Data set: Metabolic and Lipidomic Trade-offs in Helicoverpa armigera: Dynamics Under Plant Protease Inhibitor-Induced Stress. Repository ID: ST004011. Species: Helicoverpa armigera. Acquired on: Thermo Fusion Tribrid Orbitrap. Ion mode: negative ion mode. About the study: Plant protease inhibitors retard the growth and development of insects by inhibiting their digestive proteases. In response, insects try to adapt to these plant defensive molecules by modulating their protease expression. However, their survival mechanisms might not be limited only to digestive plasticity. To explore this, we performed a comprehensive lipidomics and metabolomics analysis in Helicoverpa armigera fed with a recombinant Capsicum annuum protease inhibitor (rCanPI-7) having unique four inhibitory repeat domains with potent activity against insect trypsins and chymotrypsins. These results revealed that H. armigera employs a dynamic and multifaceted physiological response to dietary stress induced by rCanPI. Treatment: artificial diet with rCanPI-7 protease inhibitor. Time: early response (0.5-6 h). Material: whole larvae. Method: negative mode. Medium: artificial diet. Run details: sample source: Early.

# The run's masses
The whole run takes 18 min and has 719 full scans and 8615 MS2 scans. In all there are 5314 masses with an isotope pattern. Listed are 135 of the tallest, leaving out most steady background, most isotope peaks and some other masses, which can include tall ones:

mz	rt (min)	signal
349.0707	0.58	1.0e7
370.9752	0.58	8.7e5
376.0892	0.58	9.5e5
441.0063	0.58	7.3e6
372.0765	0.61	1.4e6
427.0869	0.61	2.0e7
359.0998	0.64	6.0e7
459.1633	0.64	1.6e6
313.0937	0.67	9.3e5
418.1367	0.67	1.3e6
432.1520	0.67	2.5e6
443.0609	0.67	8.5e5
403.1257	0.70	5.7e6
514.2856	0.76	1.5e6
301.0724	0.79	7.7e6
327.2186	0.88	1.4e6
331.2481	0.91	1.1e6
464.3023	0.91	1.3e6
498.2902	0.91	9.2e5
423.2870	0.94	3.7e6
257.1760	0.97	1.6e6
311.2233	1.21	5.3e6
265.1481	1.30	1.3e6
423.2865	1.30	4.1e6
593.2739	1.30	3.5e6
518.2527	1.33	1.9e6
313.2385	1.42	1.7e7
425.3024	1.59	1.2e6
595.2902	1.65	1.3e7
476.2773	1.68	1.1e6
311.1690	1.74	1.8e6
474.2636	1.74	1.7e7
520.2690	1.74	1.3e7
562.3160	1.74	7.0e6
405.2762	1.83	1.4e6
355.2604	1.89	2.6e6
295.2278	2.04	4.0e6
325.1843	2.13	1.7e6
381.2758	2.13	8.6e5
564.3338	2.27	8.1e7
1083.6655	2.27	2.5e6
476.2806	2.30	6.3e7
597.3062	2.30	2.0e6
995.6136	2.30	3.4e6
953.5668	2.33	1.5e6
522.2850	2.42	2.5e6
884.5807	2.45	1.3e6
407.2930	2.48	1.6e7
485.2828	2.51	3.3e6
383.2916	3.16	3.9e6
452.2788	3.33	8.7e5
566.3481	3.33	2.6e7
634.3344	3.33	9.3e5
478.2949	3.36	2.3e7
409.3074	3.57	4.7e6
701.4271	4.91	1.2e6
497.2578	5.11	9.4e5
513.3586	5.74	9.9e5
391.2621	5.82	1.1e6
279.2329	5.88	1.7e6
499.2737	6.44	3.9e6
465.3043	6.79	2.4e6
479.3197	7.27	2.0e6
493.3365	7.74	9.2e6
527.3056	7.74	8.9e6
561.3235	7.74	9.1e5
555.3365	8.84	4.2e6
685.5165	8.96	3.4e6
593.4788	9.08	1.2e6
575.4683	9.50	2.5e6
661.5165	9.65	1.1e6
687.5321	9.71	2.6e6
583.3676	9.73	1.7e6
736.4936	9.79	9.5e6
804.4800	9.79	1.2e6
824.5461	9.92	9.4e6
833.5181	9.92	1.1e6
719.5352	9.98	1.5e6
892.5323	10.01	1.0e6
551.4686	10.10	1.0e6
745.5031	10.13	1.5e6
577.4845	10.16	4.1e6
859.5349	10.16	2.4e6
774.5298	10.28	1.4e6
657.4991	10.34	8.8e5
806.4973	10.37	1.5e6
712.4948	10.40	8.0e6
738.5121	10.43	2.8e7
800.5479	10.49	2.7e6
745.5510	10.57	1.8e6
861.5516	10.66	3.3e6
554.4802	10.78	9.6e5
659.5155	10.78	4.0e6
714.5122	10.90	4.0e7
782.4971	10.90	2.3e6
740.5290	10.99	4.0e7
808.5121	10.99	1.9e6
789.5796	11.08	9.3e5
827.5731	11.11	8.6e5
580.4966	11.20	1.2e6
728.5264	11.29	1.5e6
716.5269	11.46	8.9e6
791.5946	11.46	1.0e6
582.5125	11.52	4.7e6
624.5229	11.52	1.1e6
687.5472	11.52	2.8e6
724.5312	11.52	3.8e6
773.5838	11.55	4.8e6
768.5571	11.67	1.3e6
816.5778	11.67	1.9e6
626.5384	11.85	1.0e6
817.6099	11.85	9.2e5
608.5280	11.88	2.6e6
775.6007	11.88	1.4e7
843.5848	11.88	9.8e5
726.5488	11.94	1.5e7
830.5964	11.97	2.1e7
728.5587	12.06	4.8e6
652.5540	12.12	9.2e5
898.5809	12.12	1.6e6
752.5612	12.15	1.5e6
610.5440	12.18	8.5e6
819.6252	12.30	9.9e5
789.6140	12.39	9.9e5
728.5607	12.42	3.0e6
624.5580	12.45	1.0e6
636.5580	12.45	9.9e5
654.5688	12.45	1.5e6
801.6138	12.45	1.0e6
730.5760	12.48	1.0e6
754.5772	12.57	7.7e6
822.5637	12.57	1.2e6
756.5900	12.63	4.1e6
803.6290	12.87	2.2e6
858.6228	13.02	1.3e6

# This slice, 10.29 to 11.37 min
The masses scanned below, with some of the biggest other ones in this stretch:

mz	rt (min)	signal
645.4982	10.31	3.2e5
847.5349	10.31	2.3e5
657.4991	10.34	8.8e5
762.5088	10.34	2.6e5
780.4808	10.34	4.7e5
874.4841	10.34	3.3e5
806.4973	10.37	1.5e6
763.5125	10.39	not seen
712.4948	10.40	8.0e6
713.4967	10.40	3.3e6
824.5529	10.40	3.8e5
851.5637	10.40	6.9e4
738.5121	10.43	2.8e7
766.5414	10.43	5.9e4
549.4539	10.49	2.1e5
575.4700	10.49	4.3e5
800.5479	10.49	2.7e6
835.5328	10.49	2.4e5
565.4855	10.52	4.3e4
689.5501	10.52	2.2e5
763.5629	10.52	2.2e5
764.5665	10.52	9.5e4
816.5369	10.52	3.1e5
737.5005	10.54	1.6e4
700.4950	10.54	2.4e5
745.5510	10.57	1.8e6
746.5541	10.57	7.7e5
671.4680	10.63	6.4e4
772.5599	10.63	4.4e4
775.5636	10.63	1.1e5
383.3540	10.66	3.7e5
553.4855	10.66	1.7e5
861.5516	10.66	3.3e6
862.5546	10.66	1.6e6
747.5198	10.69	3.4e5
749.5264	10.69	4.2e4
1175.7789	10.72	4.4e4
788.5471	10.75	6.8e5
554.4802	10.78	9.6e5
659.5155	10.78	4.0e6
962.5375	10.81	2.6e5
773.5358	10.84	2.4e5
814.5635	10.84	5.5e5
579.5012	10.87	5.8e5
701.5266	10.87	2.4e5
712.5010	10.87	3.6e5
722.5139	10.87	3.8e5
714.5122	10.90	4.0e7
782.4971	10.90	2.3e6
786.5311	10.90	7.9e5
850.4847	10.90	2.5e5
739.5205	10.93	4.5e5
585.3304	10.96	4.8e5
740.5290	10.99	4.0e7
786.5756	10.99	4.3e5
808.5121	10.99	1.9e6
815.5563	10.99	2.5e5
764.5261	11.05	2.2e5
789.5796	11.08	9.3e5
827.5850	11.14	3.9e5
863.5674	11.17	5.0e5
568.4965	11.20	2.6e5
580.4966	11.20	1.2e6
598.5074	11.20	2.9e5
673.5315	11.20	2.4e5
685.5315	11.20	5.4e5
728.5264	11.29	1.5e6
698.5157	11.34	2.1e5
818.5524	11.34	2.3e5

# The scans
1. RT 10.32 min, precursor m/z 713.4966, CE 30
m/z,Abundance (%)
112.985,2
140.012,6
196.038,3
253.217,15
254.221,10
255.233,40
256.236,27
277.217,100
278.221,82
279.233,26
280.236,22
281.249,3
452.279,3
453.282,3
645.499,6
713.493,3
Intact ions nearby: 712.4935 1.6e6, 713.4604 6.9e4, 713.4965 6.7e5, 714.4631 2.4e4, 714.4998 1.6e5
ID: Lipid PE 34:3 (C39H72NO8P, [M-H]-); chains and positions are not fixed. The selected precursor is its M+1 isotope peak. Confidence 0.93.

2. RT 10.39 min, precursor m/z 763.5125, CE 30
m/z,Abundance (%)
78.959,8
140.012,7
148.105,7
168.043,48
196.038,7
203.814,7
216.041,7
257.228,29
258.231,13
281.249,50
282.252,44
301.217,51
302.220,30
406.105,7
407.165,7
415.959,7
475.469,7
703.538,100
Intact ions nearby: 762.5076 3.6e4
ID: Composition C43H73NO8P-; not identified further. The selected precursor is its M+1 isotope peak.

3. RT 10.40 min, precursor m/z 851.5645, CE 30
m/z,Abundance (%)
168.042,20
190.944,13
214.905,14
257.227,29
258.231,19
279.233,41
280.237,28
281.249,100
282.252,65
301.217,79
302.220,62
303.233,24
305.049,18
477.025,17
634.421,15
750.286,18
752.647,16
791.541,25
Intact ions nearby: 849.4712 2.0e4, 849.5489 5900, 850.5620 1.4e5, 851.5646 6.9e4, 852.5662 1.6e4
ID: Composition C47H81NO10P-; not identified further. The selected precursor is its M+1 isotope peak.

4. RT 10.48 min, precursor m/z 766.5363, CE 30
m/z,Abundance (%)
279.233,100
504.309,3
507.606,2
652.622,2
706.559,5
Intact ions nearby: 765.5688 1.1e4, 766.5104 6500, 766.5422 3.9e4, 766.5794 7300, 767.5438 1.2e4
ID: C43H77NO8P-; most likely C43H78NO8P as [M-H]-. No structure assigned. Confidence 0.97. Class: Glycerophospholipids.
Peak assignments:
  279.233 C18H31O2-

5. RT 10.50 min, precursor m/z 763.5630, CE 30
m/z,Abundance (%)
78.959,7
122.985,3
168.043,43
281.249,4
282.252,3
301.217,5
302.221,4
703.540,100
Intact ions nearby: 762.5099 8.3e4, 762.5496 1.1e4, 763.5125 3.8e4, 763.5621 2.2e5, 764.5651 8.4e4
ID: C40H80N2O9P-; most likely C39H79N2O7P as [M+HCOO]-. No structure assigned. Confidence 0.89.
Peak assignments:
  78.959 O3P-
  168.043 C4H11NO4P-
  281.249 C18H33O2-
  301.217 C20H29O2-
  703.540 C38H76N2O7P-

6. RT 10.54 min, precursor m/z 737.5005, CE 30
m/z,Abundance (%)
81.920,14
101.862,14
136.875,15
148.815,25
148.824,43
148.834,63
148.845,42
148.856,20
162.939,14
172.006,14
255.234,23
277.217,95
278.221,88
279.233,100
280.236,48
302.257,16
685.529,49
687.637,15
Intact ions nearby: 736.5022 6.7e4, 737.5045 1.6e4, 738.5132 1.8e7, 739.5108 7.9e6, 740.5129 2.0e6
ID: Composition C41H71NO8P-; not identified further. The selected precursor is its M+1 isotope peak.

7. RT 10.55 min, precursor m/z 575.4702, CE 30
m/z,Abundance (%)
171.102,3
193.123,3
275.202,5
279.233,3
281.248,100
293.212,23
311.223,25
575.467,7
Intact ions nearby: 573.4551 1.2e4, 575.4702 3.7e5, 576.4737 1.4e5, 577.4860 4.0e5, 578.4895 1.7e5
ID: Tentative composition C36H63O5-. Confidence 0.84.
Peak assignments:
  275.202 C18H27O2-
  281.248 C18H33O2-
  293.212 C18H29O3-
  311.223 C18H31O4-
  575.467 C36H63O5- precursor

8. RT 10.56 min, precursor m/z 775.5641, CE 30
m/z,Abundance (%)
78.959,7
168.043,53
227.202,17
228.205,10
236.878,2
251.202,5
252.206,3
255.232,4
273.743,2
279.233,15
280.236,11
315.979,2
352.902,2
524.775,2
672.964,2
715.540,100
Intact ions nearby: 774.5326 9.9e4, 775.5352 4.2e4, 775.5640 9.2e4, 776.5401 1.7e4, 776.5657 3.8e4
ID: Probably SM 35:2;O3, C40H79N2O7P, as [M+HCOO]-. Confidence 0.83.
Peak assignments:
  78.959 O3P-
  168.043 C4H11NO4P-
  227.202 C14H27O2-
  251.202 C16H27O2-
  255.232 C16H31O2-
  279.233 C18H31O2-
  715.540 C39H76N2O7P-

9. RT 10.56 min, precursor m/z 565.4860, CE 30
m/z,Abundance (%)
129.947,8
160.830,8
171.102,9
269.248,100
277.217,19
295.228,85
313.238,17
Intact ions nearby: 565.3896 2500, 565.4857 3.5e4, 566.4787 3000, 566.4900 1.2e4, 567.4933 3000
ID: Candidate ion formulas, none certain: C35H65O5- 0.72. Under C35H65O5-: assigned product ions: 313.238 C18H33O4-, 295.228 C18H31O3-, 277.217 C18H29O2-, 269.248 C17H33O2-, 171.102 C9H15O3-. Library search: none.

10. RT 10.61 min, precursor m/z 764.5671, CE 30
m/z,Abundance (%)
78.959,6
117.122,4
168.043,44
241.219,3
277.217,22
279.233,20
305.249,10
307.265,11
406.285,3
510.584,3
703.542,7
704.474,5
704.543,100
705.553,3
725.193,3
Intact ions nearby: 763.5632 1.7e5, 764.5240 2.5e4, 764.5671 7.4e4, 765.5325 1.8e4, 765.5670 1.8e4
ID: Probably SM 34:1;O3, C39H79N2O7P, as [M+HCOO]-. The selected precursor is its M+1 isotope peak. Confidence 0.77.

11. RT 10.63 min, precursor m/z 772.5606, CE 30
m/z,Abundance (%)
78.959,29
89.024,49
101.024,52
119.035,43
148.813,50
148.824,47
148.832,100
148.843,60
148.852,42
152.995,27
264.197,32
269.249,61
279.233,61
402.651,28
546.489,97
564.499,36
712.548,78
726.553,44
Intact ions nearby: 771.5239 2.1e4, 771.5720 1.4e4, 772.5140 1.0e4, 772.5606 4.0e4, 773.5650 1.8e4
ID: Composition C42H78NO11-; not identified further. Confidence 0.92.
Peak assignments:
  89.024 C3H5O3-
  101.024 C4H5O3-
  119.035 C4H7O4-
  264.197 C16H26NO2-
  269.249 C17H33O2-
  279.233 C18H31O2-
  546.489 C35H64NO3-
  564.499 C35H66NO4-
  712.548 C41H76O9-•
  726.553 C41H76NO9-

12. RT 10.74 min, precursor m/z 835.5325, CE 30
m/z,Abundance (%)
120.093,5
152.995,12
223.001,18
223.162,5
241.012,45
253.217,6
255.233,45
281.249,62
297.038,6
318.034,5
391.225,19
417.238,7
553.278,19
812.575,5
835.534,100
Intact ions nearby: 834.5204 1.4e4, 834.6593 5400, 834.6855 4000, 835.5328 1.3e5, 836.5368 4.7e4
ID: The fragments point to phosphatidylinositol: PI 16:0_18:1, C43H81O13P, [M-H]-. Chain lengths come from the fragments; sn-positions and double-bond positions are open.
Peak assignments:
  152.995 C3H6O5P-
  223.001 C6H8O7P-
  241.012 C6H10O8P-
  253.217 C16H29O2-
  255.233 C16H31O2-
  281.249 C18H33O2-
  391.225 C19H36O6P-
  417.238 C21H38O6P-
  553.278 C25H46O11P-
  835.534 C43H80O13P- precursor

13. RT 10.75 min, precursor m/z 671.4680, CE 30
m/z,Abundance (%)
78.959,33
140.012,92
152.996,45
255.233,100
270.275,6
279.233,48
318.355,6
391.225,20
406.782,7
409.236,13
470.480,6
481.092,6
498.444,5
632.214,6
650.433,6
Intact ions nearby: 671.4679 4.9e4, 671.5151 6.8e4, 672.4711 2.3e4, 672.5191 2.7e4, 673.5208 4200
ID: A weak lead: PA 34:2, C37H69O8P, [M-H]-. Confidence 0.54. The spectrum may be mixed.
Peak assignments:
  78.959 O3P-
  140.012 C6H4O4-•
  152.996 C3H6O5P-
  255.233 C16H31O2-
  279.233 C18H31O2-
  391.225 C19H36O6P-
  409.236 C19H38O7P-

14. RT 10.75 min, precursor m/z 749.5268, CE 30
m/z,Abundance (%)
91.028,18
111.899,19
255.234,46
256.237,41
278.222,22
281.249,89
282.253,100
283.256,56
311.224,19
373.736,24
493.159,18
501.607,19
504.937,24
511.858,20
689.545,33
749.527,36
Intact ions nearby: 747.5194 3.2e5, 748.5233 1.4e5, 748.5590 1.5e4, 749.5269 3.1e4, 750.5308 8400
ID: Composition C40H76O10P-; not identified further. The selected precursor is its M+2 isotope peak.

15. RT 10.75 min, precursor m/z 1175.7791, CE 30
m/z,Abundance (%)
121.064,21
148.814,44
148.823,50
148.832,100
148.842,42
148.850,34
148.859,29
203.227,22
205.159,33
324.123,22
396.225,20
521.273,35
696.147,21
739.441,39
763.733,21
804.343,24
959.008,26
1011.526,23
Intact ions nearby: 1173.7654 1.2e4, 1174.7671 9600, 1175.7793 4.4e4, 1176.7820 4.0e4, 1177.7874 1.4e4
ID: Tentative composition C73H107O12-. Some main peaks are unassigned, so the spectrum may be mixed.

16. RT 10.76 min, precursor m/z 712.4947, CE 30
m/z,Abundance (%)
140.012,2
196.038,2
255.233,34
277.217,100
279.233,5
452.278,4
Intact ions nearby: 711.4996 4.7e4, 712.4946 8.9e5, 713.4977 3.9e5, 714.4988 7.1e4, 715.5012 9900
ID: Level 3: PE 16:0_18:3 | C39H72NO8P | [M-H]-.
Peak assignments:
  255.233 C16H31O2-
  277.217 C18H29O2-
  279.233 C18H31O2-

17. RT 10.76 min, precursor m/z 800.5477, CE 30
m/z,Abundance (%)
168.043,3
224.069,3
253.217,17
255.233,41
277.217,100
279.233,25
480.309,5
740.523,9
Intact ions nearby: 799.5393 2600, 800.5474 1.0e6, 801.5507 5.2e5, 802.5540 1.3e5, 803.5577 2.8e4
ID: phosphatidylcholine; PC 34:3; C42H78NO8P; [M+HCOO]-.
Peak assignments:
  253.217 C16H29O2-
  255.233 C16H31O2-
  277.217 C18H29O2-
  279.233 C18H31O2-
  480.309 C23H47NO7P-
  740.523 C41H75NO8P-

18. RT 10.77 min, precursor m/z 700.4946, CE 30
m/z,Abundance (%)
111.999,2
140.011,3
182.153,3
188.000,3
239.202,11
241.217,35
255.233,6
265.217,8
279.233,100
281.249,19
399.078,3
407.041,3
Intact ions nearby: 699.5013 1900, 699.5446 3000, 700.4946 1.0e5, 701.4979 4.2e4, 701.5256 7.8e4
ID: Fragments are those of a phosphatidylethanolamine. Mass fits PE 15:0_18:2, C38H72NO8P, as [M-H]-. Double-bond positions are not determined.
Peak assignments:
  239.202 C15H27O2-
  241.217 C15H29O2-
  255.233 C16H31O2-
  265.217 C17H29O2-
  279.233 C18H31O2-
  281.249 C18H33O2-

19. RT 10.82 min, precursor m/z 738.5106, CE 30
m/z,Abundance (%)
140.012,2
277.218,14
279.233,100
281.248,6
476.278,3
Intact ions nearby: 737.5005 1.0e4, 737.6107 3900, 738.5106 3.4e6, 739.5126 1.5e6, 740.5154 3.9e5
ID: Lipid: PE 18:2_18:2 (C41H74NO8P, [M-H]-). Double-bond positions are not determined.
Peak assignments:
  277.218 C18H29O2-
  279.233 C18H31O2-
  281.248 C18H33O2-

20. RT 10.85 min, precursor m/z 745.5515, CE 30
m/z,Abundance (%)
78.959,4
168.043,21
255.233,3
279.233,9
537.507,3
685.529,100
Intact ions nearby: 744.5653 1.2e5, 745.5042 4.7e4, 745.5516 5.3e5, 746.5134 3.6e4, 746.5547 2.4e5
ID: Fragments are those of a sphingomyelin. Mass fits SM 34:2;O2, C39H77N2O6P, as [M+HCOO]-.
Peak assignments:
  78.959 O3P-
  168.043 C4H11NO4P-
  279.233 C18H31O2-
  685.529 C38H74N2O6P-

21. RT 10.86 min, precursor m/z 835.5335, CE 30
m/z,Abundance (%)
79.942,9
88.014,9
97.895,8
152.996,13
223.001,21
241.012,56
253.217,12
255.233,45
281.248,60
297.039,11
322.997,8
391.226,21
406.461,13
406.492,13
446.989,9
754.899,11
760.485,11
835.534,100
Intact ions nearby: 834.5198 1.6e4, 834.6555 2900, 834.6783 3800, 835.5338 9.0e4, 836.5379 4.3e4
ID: phosphatidylinositol; PI 16:0_18:1; C43H81O13P; [M-H]-.
Peak assignments:
  152.996 C3H6O5P-
  223.001 C6H8O7P-
  241.012 C6H10O8P-
  253.217 C16H29O2-
  255.233 C16H31O2-
  281.248 C18H33O2-
  760.485 C40H73O11P-•
  835.534 C43H80O13P- precursor

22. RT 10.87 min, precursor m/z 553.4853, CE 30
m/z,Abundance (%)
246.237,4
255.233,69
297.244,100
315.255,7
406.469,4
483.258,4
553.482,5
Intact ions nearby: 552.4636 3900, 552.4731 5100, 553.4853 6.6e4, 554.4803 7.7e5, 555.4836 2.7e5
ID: Composition C34H65O5-; not identified further. Confidence 0.98.
Peak assignments:
  255.233 C16H31O2-
  297.244 C18H33O3-
  315.255 C18H35O4-
  553.482 C34H65O5- precursor

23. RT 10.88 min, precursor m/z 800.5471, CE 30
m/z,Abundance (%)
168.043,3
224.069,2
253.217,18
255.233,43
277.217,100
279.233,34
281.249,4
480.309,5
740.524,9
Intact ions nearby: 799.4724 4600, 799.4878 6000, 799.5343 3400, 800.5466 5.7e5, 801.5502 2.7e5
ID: phosphatidylcholine; PC 34:3; C42H78NO8P; [M+HCOO]-. Only the total of carbons and double bonds is known.
Peak assignments:
  253.217 C16H29O2-
  255.233 C16H31O2-
  277.217 C18H29O2-
  279.233 C18H31O2-
  281.249 C18H33O2-
  480.309 C23H47NO7P-
  740.524 C41H75NO8P-

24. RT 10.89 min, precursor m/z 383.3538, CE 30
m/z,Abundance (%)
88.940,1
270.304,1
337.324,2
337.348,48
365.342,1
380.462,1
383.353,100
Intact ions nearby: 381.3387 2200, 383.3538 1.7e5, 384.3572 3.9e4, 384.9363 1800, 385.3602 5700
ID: Composition C24H47O3-; not identified further. Confidence 1.00. Class: Fatty Acyls.
Peak assignments:
  337.348 C23H45O-
  383.353 C24H47O3- precursor

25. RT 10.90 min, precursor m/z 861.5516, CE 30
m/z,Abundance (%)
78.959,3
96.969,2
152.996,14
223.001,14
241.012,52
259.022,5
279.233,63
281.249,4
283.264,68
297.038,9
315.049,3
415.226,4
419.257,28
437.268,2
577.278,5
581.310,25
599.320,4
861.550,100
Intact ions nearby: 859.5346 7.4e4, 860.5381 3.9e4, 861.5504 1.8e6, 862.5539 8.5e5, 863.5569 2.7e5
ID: Lipid: PI 18:0_18:2 (C45H83O13P, [M-H]-).
Peak assignments:
  78.959 O3P-
  152.996 C3H6O5P-
  223.001 C6H8O7P-
  241.012 C6H10O8P-
  259.022 C6H12O9P-
  279.233 C18H31O2-
  281.249 C18H33O2-
  283.264 C18H35O2-
  297.038 C9H14O9P-
  577.278 C27H46O11P-
  581.310 C27H50O11P-
  599.320 C27H52O12P-
  861.550 C45H82O13P- precursor

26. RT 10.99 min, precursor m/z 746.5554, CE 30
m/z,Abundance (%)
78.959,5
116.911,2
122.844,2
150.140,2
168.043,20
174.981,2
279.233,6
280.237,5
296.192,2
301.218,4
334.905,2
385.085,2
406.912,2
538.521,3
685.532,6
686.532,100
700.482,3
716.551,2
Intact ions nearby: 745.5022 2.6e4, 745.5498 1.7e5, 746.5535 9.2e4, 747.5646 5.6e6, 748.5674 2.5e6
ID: Composition C40H78N2O8P-; not identified further. The selected precursor is its M+1 isotope peak.

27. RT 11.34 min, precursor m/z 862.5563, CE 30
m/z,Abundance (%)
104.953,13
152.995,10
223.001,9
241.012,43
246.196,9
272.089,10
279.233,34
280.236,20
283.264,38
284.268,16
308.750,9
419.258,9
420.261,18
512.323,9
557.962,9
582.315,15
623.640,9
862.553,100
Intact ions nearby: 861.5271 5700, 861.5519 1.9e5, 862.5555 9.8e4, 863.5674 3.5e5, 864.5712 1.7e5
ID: Probably PI 36:2, C45H83O13P, as [M-H]-. The selected precursor is its M+1 isotope peak. Confidence 0.85.

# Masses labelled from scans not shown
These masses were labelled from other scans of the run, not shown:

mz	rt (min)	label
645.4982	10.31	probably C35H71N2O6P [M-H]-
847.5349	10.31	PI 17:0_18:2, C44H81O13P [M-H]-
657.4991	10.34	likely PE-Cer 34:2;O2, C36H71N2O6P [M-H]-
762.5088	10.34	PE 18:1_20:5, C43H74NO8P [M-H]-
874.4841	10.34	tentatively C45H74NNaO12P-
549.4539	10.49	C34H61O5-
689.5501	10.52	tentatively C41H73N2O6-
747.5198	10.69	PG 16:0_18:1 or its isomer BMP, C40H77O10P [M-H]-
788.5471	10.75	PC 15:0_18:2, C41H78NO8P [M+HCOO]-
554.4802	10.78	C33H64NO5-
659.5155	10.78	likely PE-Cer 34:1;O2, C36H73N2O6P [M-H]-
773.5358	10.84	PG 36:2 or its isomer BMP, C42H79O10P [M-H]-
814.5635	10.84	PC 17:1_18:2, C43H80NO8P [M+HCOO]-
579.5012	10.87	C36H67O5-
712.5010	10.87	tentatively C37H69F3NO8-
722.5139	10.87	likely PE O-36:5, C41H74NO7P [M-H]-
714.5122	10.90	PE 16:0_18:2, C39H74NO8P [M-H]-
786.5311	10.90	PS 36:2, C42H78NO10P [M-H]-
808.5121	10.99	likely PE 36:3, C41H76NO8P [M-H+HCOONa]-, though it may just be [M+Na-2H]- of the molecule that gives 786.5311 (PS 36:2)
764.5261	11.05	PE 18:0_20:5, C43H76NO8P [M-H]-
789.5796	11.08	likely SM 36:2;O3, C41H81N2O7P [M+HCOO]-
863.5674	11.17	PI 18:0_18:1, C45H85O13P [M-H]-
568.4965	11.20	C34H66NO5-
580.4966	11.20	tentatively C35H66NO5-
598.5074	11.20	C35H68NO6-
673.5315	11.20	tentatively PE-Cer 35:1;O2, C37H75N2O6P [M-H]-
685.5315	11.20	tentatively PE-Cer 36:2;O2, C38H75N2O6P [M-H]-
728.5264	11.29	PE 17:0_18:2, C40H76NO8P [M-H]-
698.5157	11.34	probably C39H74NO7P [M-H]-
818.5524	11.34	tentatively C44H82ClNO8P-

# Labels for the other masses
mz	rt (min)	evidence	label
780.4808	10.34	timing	probably [M-H+HCOONa]- of the molecule that gives 712.4948 (PE 16:0_18:3)
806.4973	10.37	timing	probably [M-H+HCOONa]- of the molecule that gives 738.5121 (PE 18:2_18:2)
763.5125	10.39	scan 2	perhaps an isotope peak of C43H73NO8P- (not in the survey scan, so doubtful)
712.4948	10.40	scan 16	PE 16:0_18:3, C39H72NO8P [M-H]-
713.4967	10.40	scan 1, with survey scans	probably an isotope peak of 712.4948
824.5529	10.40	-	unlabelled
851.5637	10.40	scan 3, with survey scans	probably an isotope peak of 850.5618
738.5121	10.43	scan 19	PE 18:2_18:2, C41H74NO8P [M-H]-
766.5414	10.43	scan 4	probably C43H78NO8P [M-H]-
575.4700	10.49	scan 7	tentatively C36H63O5-
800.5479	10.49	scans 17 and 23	PC 34:3, C42H78NO8P [M+HCOO]-
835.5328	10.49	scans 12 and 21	PI 16:0_18:1, C43H81O13P [M-H]-
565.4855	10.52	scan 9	unlabelled
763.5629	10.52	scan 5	probably C39H79N2O7P [M+HCOO]-
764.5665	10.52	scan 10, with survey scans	probably an isotope peak of 763.5629
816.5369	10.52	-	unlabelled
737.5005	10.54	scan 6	perhaps an isotope peak of C41H71NO8P-
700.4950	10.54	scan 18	PE 15:0_18:2, C38H72NO8P [M-H]-
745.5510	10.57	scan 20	SM 34:2;O2, C39H77N2O6P [M+HCOO]-
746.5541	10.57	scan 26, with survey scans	probably an isotope peak of 745.5510
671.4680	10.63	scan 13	tentatively PA 34:2, C37H69O8P [M-H]- (the spectrum may be mixed)
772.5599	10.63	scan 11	C42H78NO11-
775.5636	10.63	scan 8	likely SM 35:2;O3, C40H79N2O7P [M+HCOO]-
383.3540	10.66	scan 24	C24H47O3-
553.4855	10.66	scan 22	C34H65O5-
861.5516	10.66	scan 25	PI 18:0_18:2, C45H83O13P [M-H]-
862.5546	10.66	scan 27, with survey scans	probably an isotope peak of 861.5516
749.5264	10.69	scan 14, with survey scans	probably an isotope peak of 747.5198
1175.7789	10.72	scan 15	tentatively C73H107O12- (the spectrum may be mixed)
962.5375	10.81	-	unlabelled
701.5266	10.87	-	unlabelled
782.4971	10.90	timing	probably [M-H+HCOONa]- of the molecule that gives 714.5122 (PE 16:0_18:2)
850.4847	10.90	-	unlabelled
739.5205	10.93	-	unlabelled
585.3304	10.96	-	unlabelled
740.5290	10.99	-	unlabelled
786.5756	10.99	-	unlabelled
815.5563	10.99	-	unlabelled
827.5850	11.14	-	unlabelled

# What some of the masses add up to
- At 10.40 min, 2 masses probably come from one molecule, PE 16:0_18:3 (C39H72NO8P): 712.4948 [M-H]- and 780.4808 [M-H+HCOONa]-.
- At 10.43 min, 2 masses probably come from one molecule, PE 18:2_18:2 (C41H74NO8P): 738.5121 [M-H]- and 806.4973 [M-H+HCOONa]-.
- At 10.90 min, 2 masses probably come from one molecule, PE 16:0_18:2 (C39H74NO8P): 714.5122 [M-H]- and 782.4971 [M-H+HCOONa]-.